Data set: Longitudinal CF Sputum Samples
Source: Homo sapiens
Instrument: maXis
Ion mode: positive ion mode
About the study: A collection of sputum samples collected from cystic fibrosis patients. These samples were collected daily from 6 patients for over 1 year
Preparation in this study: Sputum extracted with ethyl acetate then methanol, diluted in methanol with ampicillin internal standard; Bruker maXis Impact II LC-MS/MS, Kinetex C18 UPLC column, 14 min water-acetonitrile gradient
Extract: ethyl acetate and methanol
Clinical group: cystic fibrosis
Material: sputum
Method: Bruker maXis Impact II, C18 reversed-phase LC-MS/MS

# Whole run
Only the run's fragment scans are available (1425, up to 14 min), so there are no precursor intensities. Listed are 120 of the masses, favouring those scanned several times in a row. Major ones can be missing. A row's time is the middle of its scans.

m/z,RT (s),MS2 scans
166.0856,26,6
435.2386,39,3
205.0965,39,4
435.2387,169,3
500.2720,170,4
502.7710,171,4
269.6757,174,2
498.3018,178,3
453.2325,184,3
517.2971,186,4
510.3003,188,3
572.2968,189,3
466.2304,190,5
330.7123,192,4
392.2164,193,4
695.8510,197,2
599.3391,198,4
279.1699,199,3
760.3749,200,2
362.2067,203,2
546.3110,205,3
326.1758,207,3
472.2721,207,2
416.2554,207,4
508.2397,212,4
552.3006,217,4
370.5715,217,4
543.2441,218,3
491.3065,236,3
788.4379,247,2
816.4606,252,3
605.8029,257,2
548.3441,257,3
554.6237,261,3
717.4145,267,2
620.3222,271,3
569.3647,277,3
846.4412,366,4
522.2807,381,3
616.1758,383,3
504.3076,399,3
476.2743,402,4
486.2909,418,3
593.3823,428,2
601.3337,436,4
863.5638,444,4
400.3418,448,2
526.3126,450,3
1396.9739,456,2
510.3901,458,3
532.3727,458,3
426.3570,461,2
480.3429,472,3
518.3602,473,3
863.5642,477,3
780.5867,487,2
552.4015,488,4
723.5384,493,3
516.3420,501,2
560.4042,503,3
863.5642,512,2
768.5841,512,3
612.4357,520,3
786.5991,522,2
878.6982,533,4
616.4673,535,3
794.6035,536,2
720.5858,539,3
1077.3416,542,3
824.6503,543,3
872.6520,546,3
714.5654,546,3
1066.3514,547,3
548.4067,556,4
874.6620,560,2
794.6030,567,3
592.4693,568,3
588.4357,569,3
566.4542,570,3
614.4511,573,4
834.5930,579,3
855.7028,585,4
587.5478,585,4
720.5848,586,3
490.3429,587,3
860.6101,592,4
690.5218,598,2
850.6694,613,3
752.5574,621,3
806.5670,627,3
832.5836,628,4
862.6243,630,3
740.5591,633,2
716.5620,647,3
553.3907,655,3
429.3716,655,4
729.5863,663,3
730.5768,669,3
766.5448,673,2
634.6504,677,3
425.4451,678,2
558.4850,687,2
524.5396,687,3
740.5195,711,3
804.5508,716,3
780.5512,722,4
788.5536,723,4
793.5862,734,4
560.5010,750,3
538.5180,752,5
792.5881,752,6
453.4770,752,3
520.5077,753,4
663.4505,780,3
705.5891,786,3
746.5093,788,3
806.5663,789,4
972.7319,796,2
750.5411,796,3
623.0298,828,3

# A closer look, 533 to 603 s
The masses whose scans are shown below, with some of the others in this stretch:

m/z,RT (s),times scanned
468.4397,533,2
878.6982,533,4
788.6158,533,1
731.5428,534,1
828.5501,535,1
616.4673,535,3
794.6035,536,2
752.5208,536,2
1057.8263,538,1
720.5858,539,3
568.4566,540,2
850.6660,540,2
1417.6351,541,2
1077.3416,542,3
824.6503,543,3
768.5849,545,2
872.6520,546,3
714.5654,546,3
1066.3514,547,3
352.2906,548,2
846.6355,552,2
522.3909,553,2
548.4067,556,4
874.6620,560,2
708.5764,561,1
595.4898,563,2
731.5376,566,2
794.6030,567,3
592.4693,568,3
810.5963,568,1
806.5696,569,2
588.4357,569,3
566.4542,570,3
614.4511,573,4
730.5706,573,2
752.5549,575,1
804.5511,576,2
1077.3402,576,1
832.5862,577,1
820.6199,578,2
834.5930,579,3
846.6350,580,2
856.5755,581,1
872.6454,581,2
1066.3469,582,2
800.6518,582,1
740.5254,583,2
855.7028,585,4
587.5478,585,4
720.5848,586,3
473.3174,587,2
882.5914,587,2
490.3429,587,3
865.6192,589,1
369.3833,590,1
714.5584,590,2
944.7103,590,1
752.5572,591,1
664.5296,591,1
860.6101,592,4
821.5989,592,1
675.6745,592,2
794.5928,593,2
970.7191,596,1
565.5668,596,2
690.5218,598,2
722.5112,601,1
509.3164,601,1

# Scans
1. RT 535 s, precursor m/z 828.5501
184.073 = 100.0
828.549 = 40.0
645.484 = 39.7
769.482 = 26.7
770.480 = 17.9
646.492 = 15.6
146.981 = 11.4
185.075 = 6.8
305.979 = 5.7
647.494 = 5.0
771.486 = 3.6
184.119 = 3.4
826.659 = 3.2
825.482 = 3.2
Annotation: Best ion formula, uncertain: C46H80NNaO8P+. Class: Glycerophospholipids.
Fragment ions:
m/z 828.549 C46H80NNaO8P+ (precursor)
m/z 770.480 C43H72NaO8P+•
m/z 146.981 C2H5NaO4P+

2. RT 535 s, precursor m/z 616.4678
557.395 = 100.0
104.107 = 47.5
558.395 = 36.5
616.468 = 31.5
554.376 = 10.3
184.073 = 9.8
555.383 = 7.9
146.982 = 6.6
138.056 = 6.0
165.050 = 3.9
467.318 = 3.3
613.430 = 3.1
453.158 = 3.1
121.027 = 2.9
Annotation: Best ion formula, uncertain: C32H68NNaO6P+. This scan alone may not settle the call.

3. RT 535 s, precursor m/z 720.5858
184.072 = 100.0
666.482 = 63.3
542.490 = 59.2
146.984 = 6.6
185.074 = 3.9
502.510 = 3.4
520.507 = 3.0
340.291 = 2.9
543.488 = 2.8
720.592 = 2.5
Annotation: Composition C40H83NO7P+; not identified further. This scan alone may not settle the call.

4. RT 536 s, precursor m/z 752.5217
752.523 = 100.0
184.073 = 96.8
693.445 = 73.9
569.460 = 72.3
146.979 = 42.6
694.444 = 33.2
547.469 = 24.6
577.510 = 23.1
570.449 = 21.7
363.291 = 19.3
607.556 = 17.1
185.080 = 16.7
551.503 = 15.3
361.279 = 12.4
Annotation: Best ion formula, uncertain: C42H75NO8P+.
Fragment ions:
m/z 752.523 C42H75NO8P+ (precursor)
m/z 693.445 C39H66O8P+ (C3H9N lost)
m/z 547.469 C35H63O4+
m/z 363.291 C26H37N+•
m/z 185.080 C9H13O4+

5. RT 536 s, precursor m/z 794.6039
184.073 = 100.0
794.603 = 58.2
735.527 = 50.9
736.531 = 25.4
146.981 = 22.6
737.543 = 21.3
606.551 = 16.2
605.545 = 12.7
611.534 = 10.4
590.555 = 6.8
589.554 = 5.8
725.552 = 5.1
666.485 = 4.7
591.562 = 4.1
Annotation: A weak lead: PC O-38:5, C46H84NO7P, [M+H]+. This scan alone may not settle the call.
Fragment ions:
m/z 794.603 C46H85NO7P+ (precursor)
m/z 737.543 C43H78O7P+ (C3H7N lost)
m/z 735.527 C43H76O7P+ (C3H9N lost)
m/z 666.485 C38H69NO6P+ (C8H16O lost)
m/z 611.534 C41H71O3+ (C5H14NO4P lost)
m/z 606.551 C35H77NO4P+ (C11H8O3 lost)
m/z 605.545 C39H73O4+ (C7H12NO3P lost)

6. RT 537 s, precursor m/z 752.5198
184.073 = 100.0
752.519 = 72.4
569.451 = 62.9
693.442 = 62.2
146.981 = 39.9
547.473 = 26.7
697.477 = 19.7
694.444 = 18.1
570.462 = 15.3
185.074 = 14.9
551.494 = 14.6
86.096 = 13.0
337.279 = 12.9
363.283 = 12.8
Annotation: Likely the lipid PC 34:5 (C42H74NO8P, [M+H]+).
Fragment ions:
m/z 752.519 C42H75NO8P+ (precursor)
m/z 697.477 C39H70O8P+ (C3H5N lost)
m/z 693.442 C39H66O8P+ (C3H9N lost)
m/z 547.473 C38H61NO+•
m/z 86.096 C5H12N+

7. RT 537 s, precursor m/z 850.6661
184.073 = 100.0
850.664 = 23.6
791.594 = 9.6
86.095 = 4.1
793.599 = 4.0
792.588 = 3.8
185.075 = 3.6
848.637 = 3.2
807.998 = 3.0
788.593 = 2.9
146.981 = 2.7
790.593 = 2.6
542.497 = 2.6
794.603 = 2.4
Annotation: Likely formula C50H92NO7P ([M+H]+, ion C50H93NO7P+).
Fragment ions:
m/z 850.664 C50H93NO7P+ (precursor)
m/z 791.594 C47H84O7P+ (C3H9N lost)

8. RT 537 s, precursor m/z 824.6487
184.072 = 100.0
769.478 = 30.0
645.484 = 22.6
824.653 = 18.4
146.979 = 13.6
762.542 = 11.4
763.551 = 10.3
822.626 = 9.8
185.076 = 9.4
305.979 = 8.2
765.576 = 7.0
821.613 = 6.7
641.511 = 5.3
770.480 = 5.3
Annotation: Likely the lipid PC O-40:4 (C48H90NO7P, [M+H]+).
Fragment ions:
m/z 824.653 C48H91NO7P+ (precursor)
m/z 765.576 C45H82O7P+ (C3H9N lost)
m/z 645.484 C36H70O7P+ (C12H21N lost)

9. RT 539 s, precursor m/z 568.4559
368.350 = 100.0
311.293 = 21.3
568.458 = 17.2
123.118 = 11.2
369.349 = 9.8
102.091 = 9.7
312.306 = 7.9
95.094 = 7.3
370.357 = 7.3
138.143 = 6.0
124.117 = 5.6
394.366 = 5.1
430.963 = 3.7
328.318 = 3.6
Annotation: Likely formula C33H61NO6 ([M+H]+, ion C33H62NO6+).
Structure candidates for C33H61NO6 [M+H]+, most likely first:
CCCCCCCCCCCCCCCCCC(=O)OCCN1C(C)(C)CC(OC(=O)CCC(=O)O)CC1(C)C (in silico), p=0.21
something else, p=0.79
Fragment ions:
m/z 568.458 C33H62NO6+ (precursor)
m/z 394.366 C25H48NO2+ (C8H14O4 lost)
m/z 368.350 C23H46NO2+
m/z 311.293 C20H39O2+
m/z 102.091 C5H12NO+

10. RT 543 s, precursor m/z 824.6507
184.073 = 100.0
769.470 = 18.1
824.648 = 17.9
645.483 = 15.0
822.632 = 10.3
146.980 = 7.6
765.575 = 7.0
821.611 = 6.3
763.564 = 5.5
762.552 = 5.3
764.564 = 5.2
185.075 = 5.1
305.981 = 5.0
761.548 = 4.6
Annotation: A weak lead: PC O-40:4, C48H90NO7P, [M+H]+. This scan alone may not settle the call.
Fragment ions:
m/z 824.648 C48H91NO7P+ (precursor)
m/z 765.575 C45H82O7P+ (C3H9N lost)
m/z 645.483 C36H70O7P+ (C12H21N lost)

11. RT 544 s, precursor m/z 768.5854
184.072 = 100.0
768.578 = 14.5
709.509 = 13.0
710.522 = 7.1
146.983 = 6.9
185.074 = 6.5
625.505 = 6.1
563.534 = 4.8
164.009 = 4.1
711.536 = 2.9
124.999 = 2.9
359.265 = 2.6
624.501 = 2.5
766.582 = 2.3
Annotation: Likely formula C44H82NO7P ([M+H]+, ion C44H83NO7P+). This scan alone may not settle the call.
Fragment ions:
m/z 768.578 C44H83NO7P+ (precursor)
m/z 709.509 C41H74O7P+ (C3H9N lost)
m/z 563.534 C37H71O3+
m/z 164.009 C4H7NO4P+
m/z 146.983 C4H4O4P+

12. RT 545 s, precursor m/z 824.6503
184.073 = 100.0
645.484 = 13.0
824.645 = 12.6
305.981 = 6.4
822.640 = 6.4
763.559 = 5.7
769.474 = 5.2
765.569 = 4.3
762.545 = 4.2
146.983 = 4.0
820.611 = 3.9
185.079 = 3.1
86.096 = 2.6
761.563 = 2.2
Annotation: A weak lead: PC O-40:4, C48H90NO7P, [M+H]+. This scan alone may not settle the call.
Fragment ions:
m/z 645.484 C36H70O7P+ (C12H21N lost)

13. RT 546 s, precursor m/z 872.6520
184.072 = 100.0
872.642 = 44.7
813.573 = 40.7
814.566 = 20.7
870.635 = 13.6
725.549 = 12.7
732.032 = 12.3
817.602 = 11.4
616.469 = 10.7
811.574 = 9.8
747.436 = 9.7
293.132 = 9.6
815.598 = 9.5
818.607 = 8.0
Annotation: Best ion formula, uncertain: C52H91NO7P+. This scan alone may not settle the call.
Fragment ions:
m/z 817.602 C49H86O7P+ (C3H5N lost)
m/z 814.566 C48H81NO7P+ (C4H10 lost)
m/z 813.573 C49H82O7P+ (C3H9N lost)
m/z 725.549 C49H73O4+
m/z 616.469 C34H67NO6P+
m/z 293.132 C23H17+

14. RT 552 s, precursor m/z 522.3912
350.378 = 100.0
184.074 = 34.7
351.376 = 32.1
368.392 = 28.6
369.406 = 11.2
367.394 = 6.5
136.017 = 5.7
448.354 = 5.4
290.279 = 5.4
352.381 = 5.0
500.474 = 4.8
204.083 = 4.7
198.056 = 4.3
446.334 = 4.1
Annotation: Best ion formula, uncertain: C27H57NO6P+. This scan alone may not settle the call.

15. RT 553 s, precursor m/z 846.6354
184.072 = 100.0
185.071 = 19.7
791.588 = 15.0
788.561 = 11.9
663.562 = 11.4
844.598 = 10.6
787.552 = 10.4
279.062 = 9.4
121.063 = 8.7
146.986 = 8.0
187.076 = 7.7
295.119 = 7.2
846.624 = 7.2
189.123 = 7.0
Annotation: A weak lead: PC O-42:7, C50H88NO7P, [M+H]+.
Fragment ions:
m/z 846.624 C50H89NO7P+ (precursor)
m/z 791.588 C47H84O7P+ (C3H5N lost)
m/z 788.561 C47H81O7P+•

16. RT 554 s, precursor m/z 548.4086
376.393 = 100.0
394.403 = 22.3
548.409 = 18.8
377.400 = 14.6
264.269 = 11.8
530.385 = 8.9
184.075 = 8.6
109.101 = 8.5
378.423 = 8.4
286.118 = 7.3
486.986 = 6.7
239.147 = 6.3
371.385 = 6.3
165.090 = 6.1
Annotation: Likely the lipid LPE O-24:2 (C29H58NO6P, [M+H]+). This scan alone may not settle the call.
Fragment ions:
m/z 548.409 C29H59NO6P+ (precursor)
m/z 394.403 C26H52NO+ (C3H7O5P lost)
m/z 376.393 C26H50N+ (C3H9O6P lost)
m/z 371.385 C24H51O2+ (C5H8NO4P lost)
m/z 286.118 C13H21NO4P+
m/z 165.090 C10H13O2+
m/z 109.101 C8H13+

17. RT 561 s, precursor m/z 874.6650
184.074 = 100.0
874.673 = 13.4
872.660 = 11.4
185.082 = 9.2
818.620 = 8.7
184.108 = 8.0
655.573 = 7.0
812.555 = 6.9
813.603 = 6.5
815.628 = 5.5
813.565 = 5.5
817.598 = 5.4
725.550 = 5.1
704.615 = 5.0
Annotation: Level 3: PC O-44:7 | C52H92NO7P | [M+H]+.
Fragment ions:
m/z 874.673 C52H93NO7P+ (precursor)
m/z 815.628 C50H88O6P+ (C2H5NO lost)
m/z 655.573 C40H80O4P+
m/z 184.108 C6H19NO3P+

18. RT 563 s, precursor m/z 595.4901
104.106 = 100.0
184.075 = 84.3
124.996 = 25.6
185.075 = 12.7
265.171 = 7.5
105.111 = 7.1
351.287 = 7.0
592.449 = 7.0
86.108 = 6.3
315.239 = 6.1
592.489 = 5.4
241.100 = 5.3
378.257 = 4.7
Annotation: Best ion formula, uncertain: C32H69NO6P+. The selected precursor is its M+1 isotope peak.

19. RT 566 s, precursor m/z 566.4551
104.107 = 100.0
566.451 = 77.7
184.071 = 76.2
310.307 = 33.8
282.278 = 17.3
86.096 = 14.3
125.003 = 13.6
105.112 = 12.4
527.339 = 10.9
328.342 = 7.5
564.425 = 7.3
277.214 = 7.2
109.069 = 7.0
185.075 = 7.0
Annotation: Likely the lipid LPC O-22:0 (C30H64NO6P, [M+H]+).
Fragment ions:
m/z 566.451 C30H65NO6P+ (precursor)
m/z 310.307 C20H40NO+
m/z 282.278 C18H36NO+
m/z 277.214 C18H29O2+
m/z 104.107 C5H14NO+
m/z 86.096 C5H12N+

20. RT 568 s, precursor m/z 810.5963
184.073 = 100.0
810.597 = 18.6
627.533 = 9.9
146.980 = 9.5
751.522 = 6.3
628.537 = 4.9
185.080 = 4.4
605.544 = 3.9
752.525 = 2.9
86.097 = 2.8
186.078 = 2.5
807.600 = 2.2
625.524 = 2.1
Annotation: Composition C44H86NNaO8P+; not identified further.
Fragment ions:
m/z 810.597 C44H86NNaO8P+ (precursor)
m/z 751.522 C41H77NaO8P+ (C3H9N lost)
m/z 627.533 C41H71O4+
m/z 185.080 C9H13O4+
m/z 146.980 C2H5NaO4P+

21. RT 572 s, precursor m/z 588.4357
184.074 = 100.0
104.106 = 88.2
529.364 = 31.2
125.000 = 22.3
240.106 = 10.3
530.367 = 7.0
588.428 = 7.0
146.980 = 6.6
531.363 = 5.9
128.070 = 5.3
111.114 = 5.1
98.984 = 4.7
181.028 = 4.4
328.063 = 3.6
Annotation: Appears at about the same time as scan 19, and together they fit one molecule, C30H64NO6P, as [M+H]+ there and [M+Na]+ here. The ion is then C30H64NNaO6P+.

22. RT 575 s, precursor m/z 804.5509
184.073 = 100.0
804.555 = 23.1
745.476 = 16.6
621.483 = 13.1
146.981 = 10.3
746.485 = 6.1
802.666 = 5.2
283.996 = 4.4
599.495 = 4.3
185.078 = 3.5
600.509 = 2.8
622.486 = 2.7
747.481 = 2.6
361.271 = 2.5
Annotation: [M+H]+ of PC 38:7, C46H78NO8P.
Fragment ions:
m/z 804.555 C46H79NO8P+ (precursor)
m/z 745.476 C43H70O8P+ (C3H9N lost)

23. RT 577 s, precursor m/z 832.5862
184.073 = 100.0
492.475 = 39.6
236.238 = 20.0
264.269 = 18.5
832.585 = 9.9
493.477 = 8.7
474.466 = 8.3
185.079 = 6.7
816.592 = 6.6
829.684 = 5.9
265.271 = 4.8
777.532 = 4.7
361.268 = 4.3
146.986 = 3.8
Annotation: Likely formula C48H82NO8P ([M+H]+, ion C48H83NO8P+).
Fragment ions:
m/z 832.585 C48H83NO8P+ (precursor)
m/z 492.475 C32H62NO2+
m/z 474.466 C32H60NO+

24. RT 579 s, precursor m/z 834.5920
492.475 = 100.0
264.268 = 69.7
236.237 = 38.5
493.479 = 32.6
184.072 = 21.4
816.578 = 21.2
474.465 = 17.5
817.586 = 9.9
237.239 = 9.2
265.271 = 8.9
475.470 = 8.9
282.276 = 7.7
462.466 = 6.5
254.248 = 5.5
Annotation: Likely formula C44H83NO13 ([M+H]+, ion C44H84NO13+). Class: Sphingolipids.
Fragment ions:
m/z 816.578 C44H82NO12+ (H2O lost)
m/z 492.475 C32H62NO2+
m/z 474.465 C32H60NO+
m/z 462.466 C31H60NO+
m/z 282.276 C18H36NO+
m/z 264.268 C18H34N+
m/z 254.248 C16H32NO+
m/z 236.237 C16H30N+

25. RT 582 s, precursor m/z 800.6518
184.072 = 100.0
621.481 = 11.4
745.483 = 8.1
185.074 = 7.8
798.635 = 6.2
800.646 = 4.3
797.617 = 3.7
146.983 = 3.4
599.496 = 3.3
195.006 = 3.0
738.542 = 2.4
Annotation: Likely formula C46H90NO7P ([M+H]+, ion C46H91NO7P+). Class: Glycerophospholipids.
Fragment ions:
m/z 800.646 C46H91NO7P+ (precursor)
m/z 621.481 C34H70O7P+ (C12H21N lost)

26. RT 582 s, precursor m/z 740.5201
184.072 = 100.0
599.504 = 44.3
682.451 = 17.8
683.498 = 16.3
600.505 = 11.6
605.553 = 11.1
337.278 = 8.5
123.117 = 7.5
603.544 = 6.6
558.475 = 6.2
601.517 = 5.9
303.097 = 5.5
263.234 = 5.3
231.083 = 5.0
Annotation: Composition C41H75NO8P+; not identified further. Class: Glycerophospholipids.
Fragment ions:
m/z 683.498 C39H72O7P+ (C2H3NO lost)
m/z 682.451 C38H67O8P+•
m/z 601.517 C39H69O4+ (C2H6NO4P lost)
m/z 303.097 C13H20O6P+
m/z 263.234 C18H31O+
m/z 123.117 C9H15+

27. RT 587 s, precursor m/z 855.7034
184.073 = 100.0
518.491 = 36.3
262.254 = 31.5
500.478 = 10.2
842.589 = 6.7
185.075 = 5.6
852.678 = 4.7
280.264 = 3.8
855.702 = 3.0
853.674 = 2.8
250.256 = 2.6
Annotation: A weak lead: PC O-42:3, C50H96NO7P, [M+H]+. The selected precursor is its M+1 isotope peak.

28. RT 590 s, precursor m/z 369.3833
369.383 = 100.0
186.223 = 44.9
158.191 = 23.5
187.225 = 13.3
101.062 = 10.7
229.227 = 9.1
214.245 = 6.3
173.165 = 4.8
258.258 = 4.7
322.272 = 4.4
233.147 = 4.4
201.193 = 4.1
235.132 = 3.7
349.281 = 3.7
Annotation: Composition C23H49N2O+; not identified further. This scan alone may not settle the call.

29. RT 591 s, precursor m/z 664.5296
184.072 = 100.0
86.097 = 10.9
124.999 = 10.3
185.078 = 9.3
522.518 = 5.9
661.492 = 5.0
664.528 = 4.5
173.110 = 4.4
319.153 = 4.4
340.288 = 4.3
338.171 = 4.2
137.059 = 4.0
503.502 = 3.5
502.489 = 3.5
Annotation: [M+H]+ of PC O-28:0, C36H74NO7P (rule-based lipid annotation).
Fragment ions:
m/z 664.528 C36H75NO7P+ (precursor)
m/z 522.518 C34H68NO2+ (C2H7O5P lost)
m/z 124.999 C2H6O4P+
m/z 86.097 C5H12N+

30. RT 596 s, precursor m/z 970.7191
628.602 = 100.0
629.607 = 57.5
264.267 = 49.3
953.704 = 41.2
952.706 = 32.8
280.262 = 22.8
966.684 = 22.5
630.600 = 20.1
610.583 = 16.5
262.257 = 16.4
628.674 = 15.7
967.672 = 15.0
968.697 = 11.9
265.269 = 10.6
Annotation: Likely formula C54H99NO13 ([M+H]+, ion C54H100NO13+).
Fragment ions:
m/z 953.704 C54H99NO12+•
m/z 952.706 C54H98NO12+ (H2O lost)
m/z 630.600 C38H80NO5+
m/z 628.674 C44H86N+
m/z 628.602 C42H78NO2+
m/z 280.262 C18H34NO+
m/z 264.267 C18H34N+

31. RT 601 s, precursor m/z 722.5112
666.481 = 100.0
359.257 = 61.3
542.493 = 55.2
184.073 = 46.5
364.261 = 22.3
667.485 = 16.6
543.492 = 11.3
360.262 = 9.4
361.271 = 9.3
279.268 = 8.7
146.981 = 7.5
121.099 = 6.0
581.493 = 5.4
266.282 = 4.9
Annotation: Composition C41H73NO7P+; not identified further.
Fragment ions:
m/z 666.481 C38H69NO6P+ (C3H4O lost)
m/z 361.271 C23H37O3+
m/z 359.257 C23H35O3+
m/z 279.268 C19H35O+
m/z 266.282 C18H36N+

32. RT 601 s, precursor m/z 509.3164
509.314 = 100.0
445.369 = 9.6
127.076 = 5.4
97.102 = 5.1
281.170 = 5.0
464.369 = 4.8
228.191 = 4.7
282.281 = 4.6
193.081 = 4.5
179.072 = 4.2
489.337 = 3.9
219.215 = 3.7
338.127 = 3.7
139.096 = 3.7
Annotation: Best ion formula, uncertain: C30H47NaO3P+. This ion alone may not settle the call.

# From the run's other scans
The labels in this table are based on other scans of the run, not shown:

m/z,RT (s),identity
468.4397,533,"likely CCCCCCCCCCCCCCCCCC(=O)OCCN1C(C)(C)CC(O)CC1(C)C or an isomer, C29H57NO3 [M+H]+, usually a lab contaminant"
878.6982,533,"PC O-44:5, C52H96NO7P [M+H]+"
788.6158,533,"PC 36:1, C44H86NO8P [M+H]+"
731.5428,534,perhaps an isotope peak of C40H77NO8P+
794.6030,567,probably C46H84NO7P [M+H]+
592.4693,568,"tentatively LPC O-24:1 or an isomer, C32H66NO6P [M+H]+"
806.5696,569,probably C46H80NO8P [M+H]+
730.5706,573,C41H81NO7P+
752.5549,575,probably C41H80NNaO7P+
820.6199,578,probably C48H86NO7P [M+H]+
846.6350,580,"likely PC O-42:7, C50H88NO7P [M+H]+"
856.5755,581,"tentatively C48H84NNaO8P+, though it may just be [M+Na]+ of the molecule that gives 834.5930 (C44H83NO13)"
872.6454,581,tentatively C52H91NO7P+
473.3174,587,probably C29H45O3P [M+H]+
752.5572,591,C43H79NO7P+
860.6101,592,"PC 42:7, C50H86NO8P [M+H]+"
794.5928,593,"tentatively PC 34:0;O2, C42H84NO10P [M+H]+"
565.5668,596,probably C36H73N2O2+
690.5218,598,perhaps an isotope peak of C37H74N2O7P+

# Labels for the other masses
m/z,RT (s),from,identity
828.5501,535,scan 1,tentatively C46H80NNaO8P+
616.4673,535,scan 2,tentatively C32H68NNaO6P+
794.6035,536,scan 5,"tentatively PC O-38:5, C46H84NO7P [M+H]+"
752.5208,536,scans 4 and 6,"likely PC 34:5, C42H74NO8P [M+H]+"
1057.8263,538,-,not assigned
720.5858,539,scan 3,probably C40H83NO7P+
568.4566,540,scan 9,probably C33H61NO6 [M+H]+
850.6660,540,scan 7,probably C50H92NO7P [M+H]+
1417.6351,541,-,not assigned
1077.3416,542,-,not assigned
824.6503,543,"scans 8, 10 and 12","likely PC O-40:4, C48H90NO7P [M+H]+"
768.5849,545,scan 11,probably C44H82NO7P [M+H]+
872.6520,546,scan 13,tentatively C52H91NO7P+
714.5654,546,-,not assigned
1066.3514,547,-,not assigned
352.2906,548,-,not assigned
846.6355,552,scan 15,"tentatively PC O-42:7, C50H88NO7P [M+H]+"
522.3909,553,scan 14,tentatively C27H57NO6P+
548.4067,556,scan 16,"likely LPE O-24:2, C29H58NO6P [M+H]+"
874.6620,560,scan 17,"PC O-44:7, C52H92NO7P [M+H]+"
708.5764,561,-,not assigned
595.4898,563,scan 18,perhaps an isotope peak of C32H69NO6P+
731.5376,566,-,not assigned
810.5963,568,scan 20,C44H86NNaO8P+
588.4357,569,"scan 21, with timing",probably [M+Na]+ of the molecule that gives 566.4542 (likely LPC O-22:0)
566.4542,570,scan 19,"likely LPC O-22:0, C30H64NO6P [M+H]+"
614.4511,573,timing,probably [M+Na]+ of the molecule that gives 592.4693 (tentatively LPC O-24:1 or an isomer)
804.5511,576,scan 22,"PC 38:7, C46H78NO8P [M+H]+"
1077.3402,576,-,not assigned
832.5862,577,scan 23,probably C48H82NO8P [M+H]+
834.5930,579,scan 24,probably C44H83NO13 [M+H]+
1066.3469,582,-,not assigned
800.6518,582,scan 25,probably C46H90NO7P [M+H]+
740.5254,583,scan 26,C41H75NO8P+
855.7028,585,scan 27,perhaps an isotope peak of C50H97NO7P+
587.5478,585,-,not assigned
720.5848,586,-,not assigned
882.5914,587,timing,probably [M+Na]+ of the molecule that gives 860.6101 (PC 42:7)
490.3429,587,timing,probably [M+NH4]+ of the molecule that gives 473.3174 (C29H45O3P)
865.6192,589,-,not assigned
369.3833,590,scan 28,probably C23H49N2O+
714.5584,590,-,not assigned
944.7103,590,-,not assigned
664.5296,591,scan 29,"PC O-28:0, C36H74NO7P [M+H]+"
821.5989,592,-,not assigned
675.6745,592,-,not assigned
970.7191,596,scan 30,probably C54H99NO13 [M+H]+
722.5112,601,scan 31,C41H73NO7P+
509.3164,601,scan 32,tentatively C30H47NaO3P+

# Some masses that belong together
- At 568 s, 2 masses probably come from one molecule, tentatively LPC O-24:1 or an isomer (C32H66NO6P): 592.4693 [M+H]+ and 614.4511 [M+Na]+.
- At 570 s, 2 masses probably come from one molecule, likely LPC O-22:0 (C30H64NO6P): 566.4542 [M+H]+ and 588.4357 [M+Na]+.
- At 587 s, 2 masses probably come from one molecule, C29H45O3P: 473.3174 [M+H]+ and 490.3429 [M+NH4]+.
- At 592 s, 2 masses probably come from one molecule, PC 42:7 (C50H86NO8P): 860.6101 [M+H]+ and 882.5914 [M+Na]+.